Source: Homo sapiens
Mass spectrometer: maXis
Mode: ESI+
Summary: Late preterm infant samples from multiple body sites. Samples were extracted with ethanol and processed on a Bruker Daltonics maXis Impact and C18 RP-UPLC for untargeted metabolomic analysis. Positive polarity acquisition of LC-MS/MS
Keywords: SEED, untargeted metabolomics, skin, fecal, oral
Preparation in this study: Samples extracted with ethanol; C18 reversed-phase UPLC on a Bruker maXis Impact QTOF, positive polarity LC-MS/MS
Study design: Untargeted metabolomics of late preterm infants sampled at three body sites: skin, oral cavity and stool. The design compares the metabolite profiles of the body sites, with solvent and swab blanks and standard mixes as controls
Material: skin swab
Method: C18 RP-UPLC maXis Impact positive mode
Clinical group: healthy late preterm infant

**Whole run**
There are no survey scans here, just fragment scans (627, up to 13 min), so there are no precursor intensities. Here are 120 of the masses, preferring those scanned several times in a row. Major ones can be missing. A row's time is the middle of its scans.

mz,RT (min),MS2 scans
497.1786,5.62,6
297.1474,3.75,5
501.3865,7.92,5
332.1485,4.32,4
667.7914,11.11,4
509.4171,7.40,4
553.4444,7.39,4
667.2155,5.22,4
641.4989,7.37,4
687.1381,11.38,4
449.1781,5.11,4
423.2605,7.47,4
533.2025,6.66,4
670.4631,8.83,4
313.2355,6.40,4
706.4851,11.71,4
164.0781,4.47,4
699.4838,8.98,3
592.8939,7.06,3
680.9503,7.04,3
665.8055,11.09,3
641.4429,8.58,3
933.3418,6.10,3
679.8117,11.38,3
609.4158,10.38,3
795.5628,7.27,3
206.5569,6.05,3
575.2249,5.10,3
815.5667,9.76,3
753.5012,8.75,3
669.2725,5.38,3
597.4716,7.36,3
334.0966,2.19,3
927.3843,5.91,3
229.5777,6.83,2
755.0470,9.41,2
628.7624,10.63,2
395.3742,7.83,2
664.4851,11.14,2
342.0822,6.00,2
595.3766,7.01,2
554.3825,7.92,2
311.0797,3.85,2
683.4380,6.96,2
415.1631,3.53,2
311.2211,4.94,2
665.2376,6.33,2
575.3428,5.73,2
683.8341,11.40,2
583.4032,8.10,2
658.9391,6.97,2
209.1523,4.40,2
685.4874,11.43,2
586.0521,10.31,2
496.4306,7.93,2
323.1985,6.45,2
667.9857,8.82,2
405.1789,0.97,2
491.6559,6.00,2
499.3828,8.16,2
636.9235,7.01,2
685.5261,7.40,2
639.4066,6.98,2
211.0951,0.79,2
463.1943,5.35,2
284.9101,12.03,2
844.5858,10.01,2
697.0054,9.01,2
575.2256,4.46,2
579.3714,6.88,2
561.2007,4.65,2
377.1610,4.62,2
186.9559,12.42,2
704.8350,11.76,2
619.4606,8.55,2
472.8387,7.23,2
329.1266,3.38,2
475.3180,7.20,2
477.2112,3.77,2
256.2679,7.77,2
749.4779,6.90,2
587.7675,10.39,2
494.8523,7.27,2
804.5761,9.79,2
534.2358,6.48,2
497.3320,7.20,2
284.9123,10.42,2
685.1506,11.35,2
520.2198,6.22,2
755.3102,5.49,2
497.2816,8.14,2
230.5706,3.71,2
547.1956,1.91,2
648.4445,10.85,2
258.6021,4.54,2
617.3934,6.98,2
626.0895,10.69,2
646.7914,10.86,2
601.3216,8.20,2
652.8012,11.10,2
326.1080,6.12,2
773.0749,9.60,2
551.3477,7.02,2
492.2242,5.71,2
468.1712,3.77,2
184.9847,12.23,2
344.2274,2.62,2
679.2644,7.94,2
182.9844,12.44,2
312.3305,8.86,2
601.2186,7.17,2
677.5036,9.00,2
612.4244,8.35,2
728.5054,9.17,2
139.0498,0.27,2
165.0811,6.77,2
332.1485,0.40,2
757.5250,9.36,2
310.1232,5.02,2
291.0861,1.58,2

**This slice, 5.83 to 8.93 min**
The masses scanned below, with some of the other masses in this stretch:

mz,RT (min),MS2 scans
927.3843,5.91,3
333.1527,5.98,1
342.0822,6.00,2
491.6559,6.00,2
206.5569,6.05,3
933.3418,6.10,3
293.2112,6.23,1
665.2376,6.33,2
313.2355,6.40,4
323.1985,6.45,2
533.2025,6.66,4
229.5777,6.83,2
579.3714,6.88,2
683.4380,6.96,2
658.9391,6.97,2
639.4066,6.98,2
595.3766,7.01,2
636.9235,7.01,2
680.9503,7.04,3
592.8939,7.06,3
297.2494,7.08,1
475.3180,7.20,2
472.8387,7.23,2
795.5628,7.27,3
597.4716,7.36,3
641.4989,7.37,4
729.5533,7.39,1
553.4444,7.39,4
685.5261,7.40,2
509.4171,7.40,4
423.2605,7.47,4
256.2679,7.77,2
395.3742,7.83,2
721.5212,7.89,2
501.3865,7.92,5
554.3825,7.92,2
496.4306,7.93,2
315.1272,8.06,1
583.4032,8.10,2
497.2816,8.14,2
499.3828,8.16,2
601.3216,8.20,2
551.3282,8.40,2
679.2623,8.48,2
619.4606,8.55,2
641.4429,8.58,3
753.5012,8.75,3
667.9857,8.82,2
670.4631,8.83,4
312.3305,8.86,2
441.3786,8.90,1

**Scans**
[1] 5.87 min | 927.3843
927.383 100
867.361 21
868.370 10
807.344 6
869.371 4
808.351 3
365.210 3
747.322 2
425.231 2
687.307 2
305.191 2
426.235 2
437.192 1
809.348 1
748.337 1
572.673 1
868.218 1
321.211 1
Precursor loses C2H4O2 to 867.361, C6H12O6 to 747.322. No confident formula. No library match.

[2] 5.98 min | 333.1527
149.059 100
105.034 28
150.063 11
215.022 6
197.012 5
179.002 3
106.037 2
[M+NH4]+ of C18H18O5; best candidate, uncertain: Diethylene glycol dibenzoate, O=C(OCCOCCOC(=O)c1ccccc1)c1ccccc1. What was isolated is the M+1 isotope of that ion.

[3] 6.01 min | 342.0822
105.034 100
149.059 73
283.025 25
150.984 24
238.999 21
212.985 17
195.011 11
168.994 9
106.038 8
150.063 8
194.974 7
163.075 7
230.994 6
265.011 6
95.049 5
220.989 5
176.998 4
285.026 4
Likely calcium adduct ion: CaC17H19N2OCl+.

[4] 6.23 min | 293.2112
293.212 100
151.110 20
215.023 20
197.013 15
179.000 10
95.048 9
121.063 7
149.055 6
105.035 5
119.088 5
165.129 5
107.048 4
Composition C18H29O3+; not identified further. A better scan would help confirm this.

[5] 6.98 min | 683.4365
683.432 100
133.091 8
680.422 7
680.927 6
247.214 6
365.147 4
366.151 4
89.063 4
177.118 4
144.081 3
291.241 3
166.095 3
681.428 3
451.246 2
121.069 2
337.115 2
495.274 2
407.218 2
Ion formula probably C35H64NaO11+. A better scan would help confirm this.

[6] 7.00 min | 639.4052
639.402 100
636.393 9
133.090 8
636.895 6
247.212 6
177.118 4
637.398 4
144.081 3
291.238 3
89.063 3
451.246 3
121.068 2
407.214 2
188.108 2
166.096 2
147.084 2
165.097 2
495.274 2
Ion formula probably C33H60NaO10+. A better scan would help confirm this.

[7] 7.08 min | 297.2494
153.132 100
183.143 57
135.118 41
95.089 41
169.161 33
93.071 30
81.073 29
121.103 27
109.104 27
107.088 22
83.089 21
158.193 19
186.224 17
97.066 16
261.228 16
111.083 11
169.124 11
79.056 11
Precursor loses 2 H2O to 261.228. Fragments with one fitting formula: 93.071 C7H9+. No confident formula. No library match.

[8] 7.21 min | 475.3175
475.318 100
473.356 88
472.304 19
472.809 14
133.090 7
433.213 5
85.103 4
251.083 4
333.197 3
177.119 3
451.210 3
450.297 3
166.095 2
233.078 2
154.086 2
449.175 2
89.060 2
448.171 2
Ion formula probably C27H43N2O5+. This spectrum alone may not be enough to confirm it. Some main peaks are unassigned, so the spectrum may be mixed.

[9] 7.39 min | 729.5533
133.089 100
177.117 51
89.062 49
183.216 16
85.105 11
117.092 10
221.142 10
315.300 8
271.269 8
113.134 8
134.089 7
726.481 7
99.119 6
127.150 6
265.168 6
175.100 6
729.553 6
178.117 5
Fragments with one fitting formula: 127.150 C9H19+, 113.134 C8H17+, 99.119 C7H15+. No confident formula. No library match.

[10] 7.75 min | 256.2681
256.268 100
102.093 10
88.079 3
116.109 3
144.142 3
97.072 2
Fragments with one fitting formula: 116.109 C6H14NO+, 102.093 C5H12NO+. No confident formula. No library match.

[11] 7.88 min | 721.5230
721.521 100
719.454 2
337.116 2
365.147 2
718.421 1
Composition C40H74NaO9+; not identified further. Another ion of the same compound would help confirm this.

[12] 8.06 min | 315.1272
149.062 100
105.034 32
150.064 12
Likely Diethylene glycol dibenzoate, O=C(OCCOCCOC(=O)c1ccccc1)c1ccccc1 or a close isomer (C18H18O5, [M+H]+).
Structure candidates for C18H18O5 [M+H]+, most likely first:
  45% Diethylene glycol dibenzoate, O=C(OCCOCCOC(=O)c1ccccc1)c1ccccc1
  55% not listed
Peaks:
  105.034: C7H5O+
  149.062: C9H9O2+ loss of C9H10O3

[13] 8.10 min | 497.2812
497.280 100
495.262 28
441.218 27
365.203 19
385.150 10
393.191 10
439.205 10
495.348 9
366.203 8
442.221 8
Composition C28H43NaO4P+; not identified further. Another ion of the same compound would help confirm this.

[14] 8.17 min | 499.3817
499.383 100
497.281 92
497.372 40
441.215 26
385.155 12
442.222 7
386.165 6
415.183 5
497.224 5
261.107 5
Ion formula probably C32H51O4+. A better scan would help confirm this. Some main peaks are unassigned, so the spectrum may be mixed.

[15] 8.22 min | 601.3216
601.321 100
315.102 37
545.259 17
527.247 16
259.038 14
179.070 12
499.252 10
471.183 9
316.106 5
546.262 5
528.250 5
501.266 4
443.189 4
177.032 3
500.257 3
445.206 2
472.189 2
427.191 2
Precursor loses C4H8 to 545.259. Tentative formulas, best first: C28H50NaO12+, score 0.13. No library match.

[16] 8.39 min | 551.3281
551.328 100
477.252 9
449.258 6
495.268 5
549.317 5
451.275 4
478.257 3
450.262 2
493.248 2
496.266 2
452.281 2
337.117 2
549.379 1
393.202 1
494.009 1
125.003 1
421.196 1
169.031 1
Ion formula probably C33H44FN2O4+. A better scan would help confirm this.
Structure candidates for C33H43FN2O4 [M+H]+, most likely first:
  27% Cc1nc2c(cc(C3CCC(C)(C)CC3)n2C)c(-c2cc(F)c3c(c2C)CCCO3)c1C(OC(C)(C)C)C(=O)O
  73% not listed
Peaks:
  337.117: C19H17N2O4+
  421.196: C25H26FN2O3+ loss of C8H18O
  477.252: C29H34FN2O3+ loss of C4H10O
  493.248: C29H34FN2O4+ loss of C4H10
  495.268: C29H36FN2O4+ loss of C4H8
  551.328: C33H44FN2O4+ precursor

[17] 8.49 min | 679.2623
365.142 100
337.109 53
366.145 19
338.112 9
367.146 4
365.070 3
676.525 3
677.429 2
Tentative formulas, best first: C33H43O15+, score 0.35. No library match.

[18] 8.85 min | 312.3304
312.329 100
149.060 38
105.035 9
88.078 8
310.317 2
Composition C20H42NO+; not identified further. A better scan would help confirm this.

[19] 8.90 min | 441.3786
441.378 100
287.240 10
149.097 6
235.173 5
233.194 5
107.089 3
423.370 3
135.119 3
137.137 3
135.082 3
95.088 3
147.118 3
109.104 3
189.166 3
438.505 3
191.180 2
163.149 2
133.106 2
Ion formula probably C30H49O2+. A better scan would help confirm this.
Structure candidates for C30H48O2 [M+H]+, most likely first:
  11% 11-oxo-alpha-amyrin, CC1CCC2(C)CCC3(C)C(=CC(=O)C4C5(C)CCC(O)C(C)(C)C5CCC43C)C2C1C
  9% 11-oxo-beta-amyrin, CC1(C)CCC2(C)CCC3(C)C(=CC(=O)C4C5(C)CCC(O)C(C)(C)C5CCC43C)C2C1
  80% not listed
Peaks:
  135.082: C9H11O+
  135.119: C10H15+
  147.118: C11H15+
  149.097: C10H13O+
  163.149: C12H19+
  189.166: C14H21+
  191.180: C14H23+
  287.240: C20H31O+ loss of C10H18O
  441.378: C30H49O2+ precursor

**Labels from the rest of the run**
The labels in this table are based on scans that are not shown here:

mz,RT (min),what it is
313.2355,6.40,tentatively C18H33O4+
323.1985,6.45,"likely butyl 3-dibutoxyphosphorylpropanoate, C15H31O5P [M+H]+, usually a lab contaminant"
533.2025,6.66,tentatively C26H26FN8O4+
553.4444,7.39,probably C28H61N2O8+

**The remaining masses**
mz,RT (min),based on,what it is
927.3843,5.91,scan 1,unknown
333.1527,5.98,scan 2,perhaps an isotope peak of C18H22NO5+
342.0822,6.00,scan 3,probably a calcium adduct ion
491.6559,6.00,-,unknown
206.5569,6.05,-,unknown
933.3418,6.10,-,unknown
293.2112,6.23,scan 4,probably C18H29O3+
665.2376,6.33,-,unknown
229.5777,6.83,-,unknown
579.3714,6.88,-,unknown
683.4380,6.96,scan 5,"tentatively C35H64NaO11+, in a PEG-type series, so probably a contaminant"
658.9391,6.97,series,"likely a PEG-type polymer or detergent, in a series with steps of C2H4O"
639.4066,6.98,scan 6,tentatively C33H60NaO10+
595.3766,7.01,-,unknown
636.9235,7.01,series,"likely a PEG-type polymer or detergent, in a series with steps of C2H4O"
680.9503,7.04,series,"likely a PEG-type polymer or detergent, in a series with steps of C2H4O"
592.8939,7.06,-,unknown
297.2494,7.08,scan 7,unknown
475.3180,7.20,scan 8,tentatively C27H43N2O5+ (the spectrum may be mixed)
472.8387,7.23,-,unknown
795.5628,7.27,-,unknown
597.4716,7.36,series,"likely a PEG-type polymer or detergent, in a series with steps of C2H4O"
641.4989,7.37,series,"likely a PEG-type polymer or detergent, in a series with steps of C2H4O"
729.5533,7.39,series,"likely a PEG-type polymer or detergent, in a series with steps of C2H4O"
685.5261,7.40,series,"likely a PEG-type polymer or detergent, in a series with steps of C2H4O"
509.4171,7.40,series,"likely a PEG-type polymer or detergent, in a series with steps of C2H4O"
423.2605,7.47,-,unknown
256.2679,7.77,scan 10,unknown
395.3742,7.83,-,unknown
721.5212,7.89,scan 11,probably C40H74NaO9+
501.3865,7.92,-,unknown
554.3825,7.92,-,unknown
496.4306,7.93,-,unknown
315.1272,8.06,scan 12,"likely Diethylene glycol dibenzoate or an isomer, C18H18O5 [M+H]+, usually a lab contaminant"
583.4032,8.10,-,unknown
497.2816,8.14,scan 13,probably C28H43NaO4P+
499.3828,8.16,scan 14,tentatively C32H51O4+ (the spectrum may be mixed)
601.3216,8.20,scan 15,unknown
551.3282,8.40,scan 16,tentatively C33H44FN2O4+
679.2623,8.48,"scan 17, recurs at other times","unknown (perhaps background, or a peak's tail)"
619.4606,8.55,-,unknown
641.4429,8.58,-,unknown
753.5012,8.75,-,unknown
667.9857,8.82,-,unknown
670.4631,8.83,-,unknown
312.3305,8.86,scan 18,probably C20H42NO+
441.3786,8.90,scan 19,tentatively C30H49O2+